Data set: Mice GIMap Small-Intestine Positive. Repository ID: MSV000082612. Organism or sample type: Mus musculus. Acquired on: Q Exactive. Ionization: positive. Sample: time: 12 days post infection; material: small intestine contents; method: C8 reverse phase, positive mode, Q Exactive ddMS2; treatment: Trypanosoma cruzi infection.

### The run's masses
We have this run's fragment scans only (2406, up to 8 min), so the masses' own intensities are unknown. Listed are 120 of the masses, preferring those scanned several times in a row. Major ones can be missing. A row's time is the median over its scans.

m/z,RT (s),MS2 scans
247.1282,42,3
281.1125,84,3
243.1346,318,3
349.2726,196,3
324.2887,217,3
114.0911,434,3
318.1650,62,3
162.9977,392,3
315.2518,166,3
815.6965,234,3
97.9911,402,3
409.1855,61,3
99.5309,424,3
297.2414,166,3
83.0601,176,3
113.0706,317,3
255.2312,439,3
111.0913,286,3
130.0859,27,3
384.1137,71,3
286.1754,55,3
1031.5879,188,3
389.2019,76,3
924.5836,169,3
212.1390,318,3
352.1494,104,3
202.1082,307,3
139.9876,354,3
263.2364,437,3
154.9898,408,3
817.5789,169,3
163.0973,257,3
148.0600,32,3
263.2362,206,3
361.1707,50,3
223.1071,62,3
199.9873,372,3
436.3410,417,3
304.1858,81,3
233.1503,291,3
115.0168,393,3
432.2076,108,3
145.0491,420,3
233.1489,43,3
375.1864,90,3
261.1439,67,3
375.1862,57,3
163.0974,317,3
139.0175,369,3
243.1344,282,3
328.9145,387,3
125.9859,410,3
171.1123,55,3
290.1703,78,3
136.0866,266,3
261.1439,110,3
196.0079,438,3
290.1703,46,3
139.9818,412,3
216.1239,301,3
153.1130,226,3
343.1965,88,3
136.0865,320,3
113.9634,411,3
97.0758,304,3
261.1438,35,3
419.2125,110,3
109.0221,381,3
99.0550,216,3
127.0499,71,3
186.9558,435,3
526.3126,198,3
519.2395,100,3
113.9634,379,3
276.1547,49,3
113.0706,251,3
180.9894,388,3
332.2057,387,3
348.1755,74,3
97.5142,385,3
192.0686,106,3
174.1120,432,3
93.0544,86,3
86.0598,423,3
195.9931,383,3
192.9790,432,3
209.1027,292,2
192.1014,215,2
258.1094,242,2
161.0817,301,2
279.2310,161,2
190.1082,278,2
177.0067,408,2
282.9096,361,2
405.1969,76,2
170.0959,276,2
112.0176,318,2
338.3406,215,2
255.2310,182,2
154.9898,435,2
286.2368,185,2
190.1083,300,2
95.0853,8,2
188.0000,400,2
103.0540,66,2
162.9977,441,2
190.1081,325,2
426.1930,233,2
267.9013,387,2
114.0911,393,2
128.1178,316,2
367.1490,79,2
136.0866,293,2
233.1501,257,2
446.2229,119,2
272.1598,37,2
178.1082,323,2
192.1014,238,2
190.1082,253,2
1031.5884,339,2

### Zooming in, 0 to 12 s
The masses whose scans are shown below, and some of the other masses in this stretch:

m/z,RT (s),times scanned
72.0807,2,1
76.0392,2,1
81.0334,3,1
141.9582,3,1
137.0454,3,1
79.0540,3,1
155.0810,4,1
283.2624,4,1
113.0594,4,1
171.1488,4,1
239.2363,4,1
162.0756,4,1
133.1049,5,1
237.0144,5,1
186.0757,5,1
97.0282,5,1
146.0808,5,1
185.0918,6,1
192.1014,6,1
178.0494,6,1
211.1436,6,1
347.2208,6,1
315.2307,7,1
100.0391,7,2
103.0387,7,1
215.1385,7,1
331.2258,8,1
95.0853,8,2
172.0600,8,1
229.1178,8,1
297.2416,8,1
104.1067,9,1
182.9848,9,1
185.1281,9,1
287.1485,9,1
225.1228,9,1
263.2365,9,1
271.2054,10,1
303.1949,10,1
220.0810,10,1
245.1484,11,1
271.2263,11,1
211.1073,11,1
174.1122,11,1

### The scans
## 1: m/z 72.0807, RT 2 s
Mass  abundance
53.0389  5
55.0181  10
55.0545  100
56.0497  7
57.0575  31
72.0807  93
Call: Ion formula C4H10N+; adduct and structure open.
Annotated peaks:
- 55.0545 C4H7+ loss of NH3
- 56.0497 C3H6N+ loss of CH4
- 72.0807 precursor

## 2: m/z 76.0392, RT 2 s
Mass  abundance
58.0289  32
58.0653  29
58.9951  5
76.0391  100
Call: Likely formula C2H5NO2 ([M+H]+, ion C2H6NO2+).

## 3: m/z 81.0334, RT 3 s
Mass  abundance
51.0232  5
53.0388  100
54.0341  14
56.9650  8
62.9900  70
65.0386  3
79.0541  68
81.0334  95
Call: Best ion formula, uncertain: C5H5O+.

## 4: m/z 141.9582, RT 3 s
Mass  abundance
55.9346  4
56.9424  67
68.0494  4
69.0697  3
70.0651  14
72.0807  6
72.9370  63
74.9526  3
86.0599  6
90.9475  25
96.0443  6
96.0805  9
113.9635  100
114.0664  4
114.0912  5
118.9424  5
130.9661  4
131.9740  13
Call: Likely inorganic or metal-containing ion.

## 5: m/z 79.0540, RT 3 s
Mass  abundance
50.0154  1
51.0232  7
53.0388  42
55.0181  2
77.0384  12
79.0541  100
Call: Ion formula C6H7+; adduct and structure open.
Annotated peaks:
- 51.0232 C4H3+ loss of C2H4
- 53.0388 C4H5+ loss of C2H2
- 79.0541 precursor

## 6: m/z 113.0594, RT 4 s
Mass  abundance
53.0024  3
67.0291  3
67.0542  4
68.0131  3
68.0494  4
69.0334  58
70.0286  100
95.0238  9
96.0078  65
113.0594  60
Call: Likely formula C6H8O2 ([M+H]+, ion C6H9O2+).

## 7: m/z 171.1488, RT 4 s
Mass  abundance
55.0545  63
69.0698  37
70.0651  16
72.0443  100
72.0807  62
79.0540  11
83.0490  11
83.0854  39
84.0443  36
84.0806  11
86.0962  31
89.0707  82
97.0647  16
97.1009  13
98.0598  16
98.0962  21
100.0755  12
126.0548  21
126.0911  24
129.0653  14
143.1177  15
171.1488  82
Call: Likely formula C9H18N2O ([M+H]+, ion C9H19N2O+).
Annotated peaks:
- 55.0545 C4H7+
- 69.0698 C5H9+
- 70.0651 C4H8N+
- 72.0443 C3H6NO+ loss of C6H13N
- 72.0807 C4H10N+ loss of C5H9NO
- 79.0540 C6H7+
- 83.0490 C5H7O+ loss of C4H12N2
- 83.0854 C6H11+ loss of C3H8N2O
- 84.0443 C4H6NO+ loss of C5H13N
- 84.0806 C5H10N+ loss of C4H9NO
- 86.0962 C5H12N+ loss of C4H7NO
- 89.0707 C3H9N2O+ loss of C6H10
- 97.0647 C6H9O+ loss of C3H10N2
- 97.1009 C7H13+ loss of C2H6N2O
- 98.0598 C5H8NO+ loss of C4H11N
- 98.0962 C6H12N+ loss of C3H7NO
- 100.0755 C5H10NO+ loss of C4H9N
- 126.0911 C7H12NO+ loss of C2H7N
- 143.1177 C7H15N2O+ loss of C2H4
- 171.1488 precursor
Possible structures for C9H18N2O [M+H]+ (probability):
- 3-Cyclohexyl-1,1-dimethylurea, CN(C)C(=O)NC1CCCCC1: 0.14
- [(E)-hex-2-enyl] N,N-dimethylcarbamimidate, CCCC=CCOC(=N)N(C)C: 0.04
- none of these: 0.82

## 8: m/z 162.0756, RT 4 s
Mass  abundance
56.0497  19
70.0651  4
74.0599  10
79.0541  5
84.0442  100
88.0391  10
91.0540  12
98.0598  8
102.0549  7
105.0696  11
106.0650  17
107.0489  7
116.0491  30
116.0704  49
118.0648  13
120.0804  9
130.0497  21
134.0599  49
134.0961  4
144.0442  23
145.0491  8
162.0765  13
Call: Tentatively Glutamic acid gamma methyl ester, COC(=O)CCC(N)C(=O)O or a related isomer (C6H11NO4, [M+H]+). Class: Carboxylic acids and derivatives.
Annotated peaks:
- 56.0497 C3H6N+
- 70.0651 C4H8N+ loss of C2H4O4
- 74.0599 C3H8NO+ loss of C3H4O3
- 84.0442 C4H6NO+ loss of C2H6O3
- 88.0391 C3H6NO2+ loss of C3H6O2
- 98.0598 C5H8NO+ loss of CH2O2 + H2O
- 102.0549 C4H8NO2+ loss of C2H4O2
- 116.0704 C5H10NO2+ loss of CH2O2
- 130.0497 C5H8NO3+ loss of CH4O
- 162.0765 precursor
Possible structures for C6H11NO4 [M+H]+ (probability):
- Glutamic acid gamma methyl ester, COC(=O)CCC(N)C(=O)O: 0.37
- Aminoadipate, NC(CCCC(=O)O)C(=O)O: 0.04
- methyl glutamate, COC(=O)C(N)CCC(=O)O: 0.03
- none of these: 0.56

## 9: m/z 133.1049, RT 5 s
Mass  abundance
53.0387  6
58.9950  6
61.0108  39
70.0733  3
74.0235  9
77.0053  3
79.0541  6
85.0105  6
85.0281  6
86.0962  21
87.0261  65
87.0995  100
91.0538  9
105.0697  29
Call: Ion formula C6H14NO2+; adduct and structure open. What was isolated is the M+1 isotope of that ion.

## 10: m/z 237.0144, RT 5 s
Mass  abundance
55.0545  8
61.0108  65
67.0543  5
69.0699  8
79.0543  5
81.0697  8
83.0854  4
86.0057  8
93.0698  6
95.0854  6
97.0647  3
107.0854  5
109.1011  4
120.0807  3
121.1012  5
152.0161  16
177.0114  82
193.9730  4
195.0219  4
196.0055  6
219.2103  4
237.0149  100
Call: [M+H]+ of C10H8N2OS2; best candidate, uncertain: 2-(4,5-dihydro-1,3-thiazol-2-yl)-1,3-benzothiazol-6-ol, Oc1ccc2nc(C3=NCCS3)sc2c1.
Annotated peaks:
- 61.0108 C2H5S+
- 79.0543 C6H7+
- 86.0057 C3H4NS+
- 152.0161 C7H6NOS+ loss of C3H3NS
- 177.0114 C8H5N2OS+ loss of C2H4S
- 237.0149 precursor
Possible structures for C10H8N2OS2 [M+H]+ (probability):
- 2-(4,5-dihydro-1,3-thiazol-2-yl)-1,3-benzothiazol-6-ol, Oc1ccc2nc(C3=NCCS3)sc2c1: 0.51
- 2-(4,5-dihydro-1,3-thiazol-2-yl)-1,2-benzothiazol-3-one, O=c1c2ccccc2sn1C1=NCCS1: 0.04
- 2-(4,5-dihydro-1,3-thiazol-2-yl)-1,3-benzothiazol-4-ol, Oc1cccc2sc(C3=NCCS3)nc12: 0.04
- none of these: 0.41

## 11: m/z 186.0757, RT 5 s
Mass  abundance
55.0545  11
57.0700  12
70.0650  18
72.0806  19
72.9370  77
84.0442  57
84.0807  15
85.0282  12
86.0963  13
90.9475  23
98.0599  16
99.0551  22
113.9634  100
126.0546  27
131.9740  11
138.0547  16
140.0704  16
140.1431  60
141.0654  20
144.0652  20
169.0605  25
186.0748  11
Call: Ion formula C8H12NO4+; adduct and structure open. Much of the strong signal is not assigned to this ion.

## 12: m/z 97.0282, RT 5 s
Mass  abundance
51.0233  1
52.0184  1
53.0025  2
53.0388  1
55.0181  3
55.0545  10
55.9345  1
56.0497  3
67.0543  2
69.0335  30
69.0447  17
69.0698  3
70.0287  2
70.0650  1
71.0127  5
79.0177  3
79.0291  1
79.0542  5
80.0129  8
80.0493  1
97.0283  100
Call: Likely formula C5H4O2 ([M+H]+, ion C5H5O2+).

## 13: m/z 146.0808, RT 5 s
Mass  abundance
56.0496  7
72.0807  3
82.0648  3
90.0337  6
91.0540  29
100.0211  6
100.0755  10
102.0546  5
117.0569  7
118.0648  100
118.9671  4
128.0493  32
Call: Best ion formula, uncertain: C6H12NO3+. This ion alone may not settle the call. Much of the strong signal is not assigned to this ion.

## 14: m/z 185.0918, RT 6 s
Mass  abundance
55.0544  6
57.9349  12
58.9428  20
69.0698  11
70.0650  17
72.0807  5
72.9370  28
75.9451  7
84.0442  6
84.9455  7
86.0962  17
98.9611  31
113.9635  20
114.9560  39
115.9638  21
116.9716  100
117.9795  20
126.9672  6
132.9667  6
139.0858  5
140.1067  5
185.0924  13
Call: Best ion formula, uncertain: C8H13N2O3+. Much of the strong signal is not assigned to this ion.

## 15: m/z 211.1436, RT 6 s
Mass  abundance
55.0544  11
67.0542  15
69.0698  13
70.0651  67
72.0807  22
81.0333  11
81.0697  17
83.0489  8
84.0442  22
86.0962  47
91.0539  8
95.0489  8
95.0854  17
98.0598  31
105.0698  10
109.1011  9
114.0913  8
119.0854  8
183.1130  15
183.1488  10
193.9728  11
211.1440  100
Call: Likely Cyclo(proline-leucine), CC(C)CC1NC(=O)C2CCCN2C1=O or a close isomer (C11H18N2O2, [M+H]+). Class: Carboxylic acids and derivatives.
Annotated peaks:
- 55.0544 C4H7+
- 67.0542 C5H7+
- 69.0698 C5H9+
- 70.0651 C4H8N+
- 72.0807 C4H10N+
- 81.0333 C5H5O+
- 81.0697 C6H9+
- 83.0489 C5H7O+
- 84.0442 C4H6NO+
- 86.0962 C5H12N+
- 91.0539 C7H7+
- 95.0489 C6H7O+
- 95.0854 C7H11+
- 98.0598 C5H8NO+
- 105.0698 C8H9+
- 109.1011 C8H13+
- 114.0913 C6H12NO+ loss of C5H7NO
- 119.0854 C9H11+ loss of C2H8N2O2
- 183.1130 C9H15N2O2+ loss of C2H4
- 183.1488 C10H19N2O+ loss of CO
- 211.1440 precursor
Possible structures for C11H18N2O2 [M+H]+ (probability):
- Cyclo(proline-leucine), CC(C)CC1NC(=O)C2CCCN2C1=O: 0.35
- none of these: 0.65

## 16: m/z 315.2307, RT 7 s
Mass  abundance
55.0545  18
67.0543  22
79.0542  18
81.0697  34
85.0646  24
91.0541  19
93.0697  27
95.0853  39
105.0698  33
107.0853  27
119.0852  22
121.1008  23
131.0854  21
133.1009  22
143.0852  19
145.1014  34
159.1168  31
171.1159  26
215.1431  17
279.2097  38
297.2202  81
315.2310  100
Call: Neutral losses: H2O to 297.2202, 2 H2O to 279.2097. Low-mass fragments fit 171.1159 C13H15+, 159.1168 C12H15+, 145.1014 C11H13+, 143.0852 C11H11+, 133.1009 C10H13+, 131.0854 C10H11+, 121.1008 C9H13+, 119.0852 C9H11+, 107.0853 C8H11+, 105.0698 C8H9+, 95.0853 C7H11+, 93.0697 C7H9+, 91.0541 C7H7+, 85.0646 C5H9O+, 81.0697 C6H9+, 79.0542 C6H7+, 67.0543 C5H7+, 55.0545 C4H7+. Possible markers: 91.0541 (benzyl or tropylium).

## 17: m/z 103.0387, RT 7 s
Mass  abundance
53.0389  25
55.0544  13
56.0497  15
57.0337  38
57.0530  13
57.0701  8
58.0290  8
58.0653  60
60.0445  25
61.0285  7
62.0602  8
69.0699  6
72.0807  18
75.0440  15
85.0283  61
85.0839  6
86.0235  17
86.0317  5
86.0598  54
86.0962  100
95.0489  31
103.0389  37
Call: Neutral losses: H2O to 85.0283, CO to 75.0440, CH2O2 to 57.0337. Low-mass fragments fit 85.0283 C4H5O2+, 75.0440 C3H7O2+, 61.0285 C2H5O2+, 58.0290 C2H4NO+, 57.0337 C3H5O+, 55.0544 C4H7+, 53.0389 C4H5+.

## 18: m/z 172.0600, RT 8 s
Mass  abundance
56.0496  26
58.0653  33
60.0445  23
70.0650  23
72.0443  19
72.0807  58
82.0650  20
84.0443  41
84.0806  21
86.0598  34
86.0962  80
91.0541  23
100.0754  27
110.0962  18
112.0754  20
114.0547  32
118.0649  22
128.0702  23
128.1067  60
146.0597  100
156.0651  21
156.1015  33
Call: Best ion formula, uncertain: C7H10NO4+.
Annotated peaks:
- 56.0496 C3H6N+
- 58.0653 C3H8N+
- 60.0445 C2H6NO+
- 70.0650 C4H8N+
- 72.0443 C3H6NO+
- 72.0807 C4H10N+ loss of C3O4
- 82.0650 C5H8N+ loss of C2H2O4
- 84.0443 C4H6NO+ loss of C3H4O3
- 84.0806 C5H10N+ loss of C2O4
- 86.0598 C4H8NO+ loss of C3H2O3
- 100.0754 C5H10NO+ loss of C2O3
- 114.0547 C5H8NO2+ loss of C2H2O2
- 128.0702 C6H10NO2+ loss of CO2

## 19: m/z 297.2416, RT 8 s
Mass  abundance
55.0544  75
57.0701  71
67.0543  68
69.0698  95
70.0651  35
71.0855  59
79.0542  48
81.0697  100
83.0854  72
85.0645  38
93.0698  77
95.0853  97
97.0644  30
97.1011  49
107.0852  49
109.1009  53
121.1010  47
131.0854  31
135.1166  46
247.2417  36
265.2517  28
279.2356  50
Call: Low-mass fragments fit 135.1166 C10H15+, 121.1010 C9H13+, 109.1009 C8H13+, 107.0852 C8H11+, 97.1011 C7H13+, 97.0644 C6H9O+, 95.0853 C7H11+, 93.0698 C7H9+, 85.0645 C5H9O+, 83.0854 C6H11+, 81.0697 C6H9+, 79.0542 C6H7+, 71.0855 C5H11+, 70.0651 C4H8N+, 69.0698 C5H9+, 67.0543 C5H7+, 57.0701 C4H9+, 55.0544 C4H7+. Possible markers: 70.0651 (proline immonium).

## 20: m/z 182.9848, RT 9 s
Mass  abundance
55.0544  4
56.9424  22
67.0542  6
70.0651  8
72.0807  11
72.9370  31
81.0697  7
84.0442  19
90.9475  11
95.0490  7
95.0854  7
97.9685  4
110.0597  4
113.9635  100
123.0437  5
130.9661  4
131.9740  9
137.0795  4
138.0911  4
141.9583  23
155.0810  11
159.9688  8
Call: Likely inorganic or metal-containing ion.

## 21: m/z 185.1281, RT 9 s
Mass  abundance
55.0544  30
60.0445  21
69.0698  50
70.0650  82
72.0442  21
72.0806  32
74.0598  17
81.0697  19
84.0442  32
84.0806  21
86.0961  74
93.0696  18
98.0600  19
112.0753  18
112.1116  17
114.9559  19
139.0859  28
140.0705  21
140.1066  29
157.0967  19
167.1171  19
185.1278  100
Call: Best ion formula, uncertain: C9H17N2O2+.
Annotated peaks:
- 55.0544 C4H7+
- 60.0445 C2H6NO+
- 69.0698 C5H9+
- 70.0650 C4H8N+
- 72.0442 C3H6NO+
- 72.0806 C4H10N+
- 74.0598 C3H8NO+
- 81.0697 C6H9+
- 84.0442 C4H6NO+
- 84.0806 C5H10N+
- 86.0961 C5H12N+ loss of C4H5NO2
- 93.0696 C7H9+ loss of C2H8N2O2
- 98.0600 C5H8NO+ loss of C4H9NO
- 112.0753 C6H10NO+ loss of C3H7NO
- 112.1116 C7H14N+ loss of C2H3NO2
- 139.0859 C7H11N2O+ loss of C2H6O
- 140.0705 C7H10NO2+ loss of C2H7N
- 140.1066 C8H14NO+ loss of CH3NO
- 157.0967 C7H13N2O2+ loss of C2H4
- 167.1171 C9H15N2O+ loss of H2O
- 185.1278 precursor
Possible structures for C9H16N2O2 [M+H]+ (probability):
- 3-methyl-6-(2-methylpropyl)piperazine-2,5-dione, CC(C)CC1NC(=O)C(C)NC1=O: 0.10
- 3-[(2S)-Butan-2-yl]-6-methylpiperazine-2,5-dione, CCC(C)C1NC(=O)C(C)NC1=O: 0.08
- none of these: 0.82

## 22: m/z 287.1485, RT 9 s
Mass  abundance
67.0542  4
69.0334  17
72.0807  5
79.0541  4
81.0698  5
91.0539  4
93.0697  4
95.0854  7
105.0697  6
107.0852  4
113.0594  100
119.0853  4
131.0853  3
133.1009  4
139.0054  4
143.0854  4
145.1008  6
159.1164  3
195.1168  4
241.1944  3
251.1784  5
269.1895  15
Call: [M+H]+ of C14H22O6; best candidate, uncertain: C=C(C)C(=O)OCCOCCOCCOC(=O)C(=C)C.
Annotated peaks:
- 69.0334 C4H5O+
- 81.0698 C6H9+
- 91.0539 C7H7+
- 93.0697 C7H9+
- 95.0854 C7H11+
- 105.0697 C8H9+
- 113.0594 C6H9O2+
- 145.1008 C11H13+
Possible structures for C14H22O6 [M+H]+ (probability):
- C=C(C)C(=O)OCCOCCOCCOC(=O)C(=C)C: 0.60
- C=C(C)C(=O)OC(C)OCCOC(C)OC(=O)C(=C)C: 0.06
- CC=CC(=O)OCCOCCOCCOC(=O)C=CC: 0.03
- none of these: 0.31

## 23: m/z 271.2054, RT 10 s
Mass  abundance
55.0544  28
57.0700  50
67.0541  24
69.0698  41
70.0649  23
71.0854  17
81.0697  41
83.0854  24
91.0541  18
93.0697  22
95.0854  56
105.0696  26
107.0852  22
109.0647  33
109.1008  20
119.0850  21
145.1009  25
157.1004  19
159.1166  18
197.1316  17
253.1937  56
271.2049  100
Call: Low-mass fragments fit 159.1166 C12H15+, 157.1004 C12H13+, 145.1009 C11H13+, 119.0850 C9H11+, 109.1008 C8H13+, 109.0647 C7H9O+, 107.0852 C8H11+, 105.0696 C8H9+, 95.0854 C7H11+, 93.0697 C7H9+, 91.0541 C7H7+, 83.0854 C6H11+, 81.0697 C6H9+, 71.0854 C5H11+, 70.0649 C4H8N+, 69.0698 C5H9+, 67.0541 C5H7+, 57.0700 C4H9+, 55.0544 C4H7+. Possible markers: 91.0541 (benzyl or tropylium), 70.0649 (proline immonium).

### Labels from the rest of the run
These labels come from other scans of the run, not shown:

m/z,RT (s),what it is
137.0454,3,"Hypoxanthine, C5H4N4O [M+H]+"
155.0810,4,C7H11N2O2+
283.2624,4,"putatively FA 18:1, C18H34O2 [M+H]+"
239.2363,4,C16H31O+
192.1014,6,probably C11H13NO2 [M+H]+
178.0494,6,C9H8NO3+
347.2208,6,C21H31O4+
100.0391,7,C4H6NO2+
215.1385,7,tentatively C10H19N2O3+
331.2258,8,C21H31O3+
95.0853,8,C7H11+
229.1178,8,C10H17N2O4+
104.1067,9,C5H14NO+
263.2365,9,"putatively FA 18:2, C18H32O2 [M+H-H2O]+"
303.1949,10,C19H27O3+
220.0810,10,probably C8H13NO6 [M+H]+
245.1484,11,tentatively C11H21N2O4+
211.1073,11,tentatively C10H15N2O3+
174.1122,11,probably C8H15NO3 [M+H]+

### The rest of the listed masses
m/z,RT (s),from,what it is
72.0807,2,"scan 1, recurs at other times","C4H10N+ (perhaps background, or a peak's tail)"
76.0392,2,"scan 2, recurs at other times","probably C2H5NO2 [M+H]+ (perhaps background, or a peak's tail)"
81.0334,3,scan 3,tentatively C5H5O+
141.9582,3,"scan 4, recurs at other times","probably an inorganic or metal-containing ion (perhaps background, or a peak's tail)"
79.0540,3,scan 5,C6H7+
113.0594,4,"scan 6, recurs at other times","probably C6H8O2 [M+H]+ (perhaps background, or a peak's tail)"
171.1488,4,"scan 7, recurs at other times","probably C9H18N2O [M+H]+ (perhaps background, or a peak's tail)"
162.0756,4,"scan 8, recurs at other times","tentatively Glutamic acid gamma methyl ester or an isomer, C6H11NO4 [M+H]+ (perhaps background, or a peak's tail)"
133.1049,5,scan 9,perhaps an isotope peak of C6H14NO2+
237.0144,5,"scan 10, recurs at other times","tentatively 2-(4,5-dihydro-1,3-thiazol-2-yl)-1,3-benzothiazol-6-ol, C10H8N2OS2 [M+H]+ (perhaps background, or a peak's tail)"
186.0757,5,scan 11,probably C8H12NO4+ (the spectrum may be mixed)
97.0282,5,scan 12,probably C5H4O2 [M+H]+
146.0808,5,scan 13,tentatively C6H12NO3+ (the spectrum may be mixed)
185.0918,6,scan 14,tentatively C8H13N2O3+ (the spectrum may be mixed)
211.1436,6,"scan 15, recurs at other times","likely Cyclo(proline-leucine) or an isomer, C11H18N2O2 [M+H]+ (perhaps background, or a peak's tail)"
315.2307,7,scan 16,unassigned
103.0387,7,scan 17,unassigned
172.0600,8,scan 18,tentatively C7H10NO4+
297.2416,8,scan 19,unassigned
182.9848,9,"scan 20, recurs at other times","probably an inorganic or metal-containing ion (perhaps background, or a peak's tail)"
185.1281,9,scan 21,tentatively C9H17N2O2+
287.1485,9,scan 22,"tentatively C=C(C)C(=O)OCCOCCOCCOC(=O)C(=C)C, C14H22O6 [M+H]+, usually a lab contaminant"
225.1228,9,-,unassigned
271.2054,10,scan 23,unassigned
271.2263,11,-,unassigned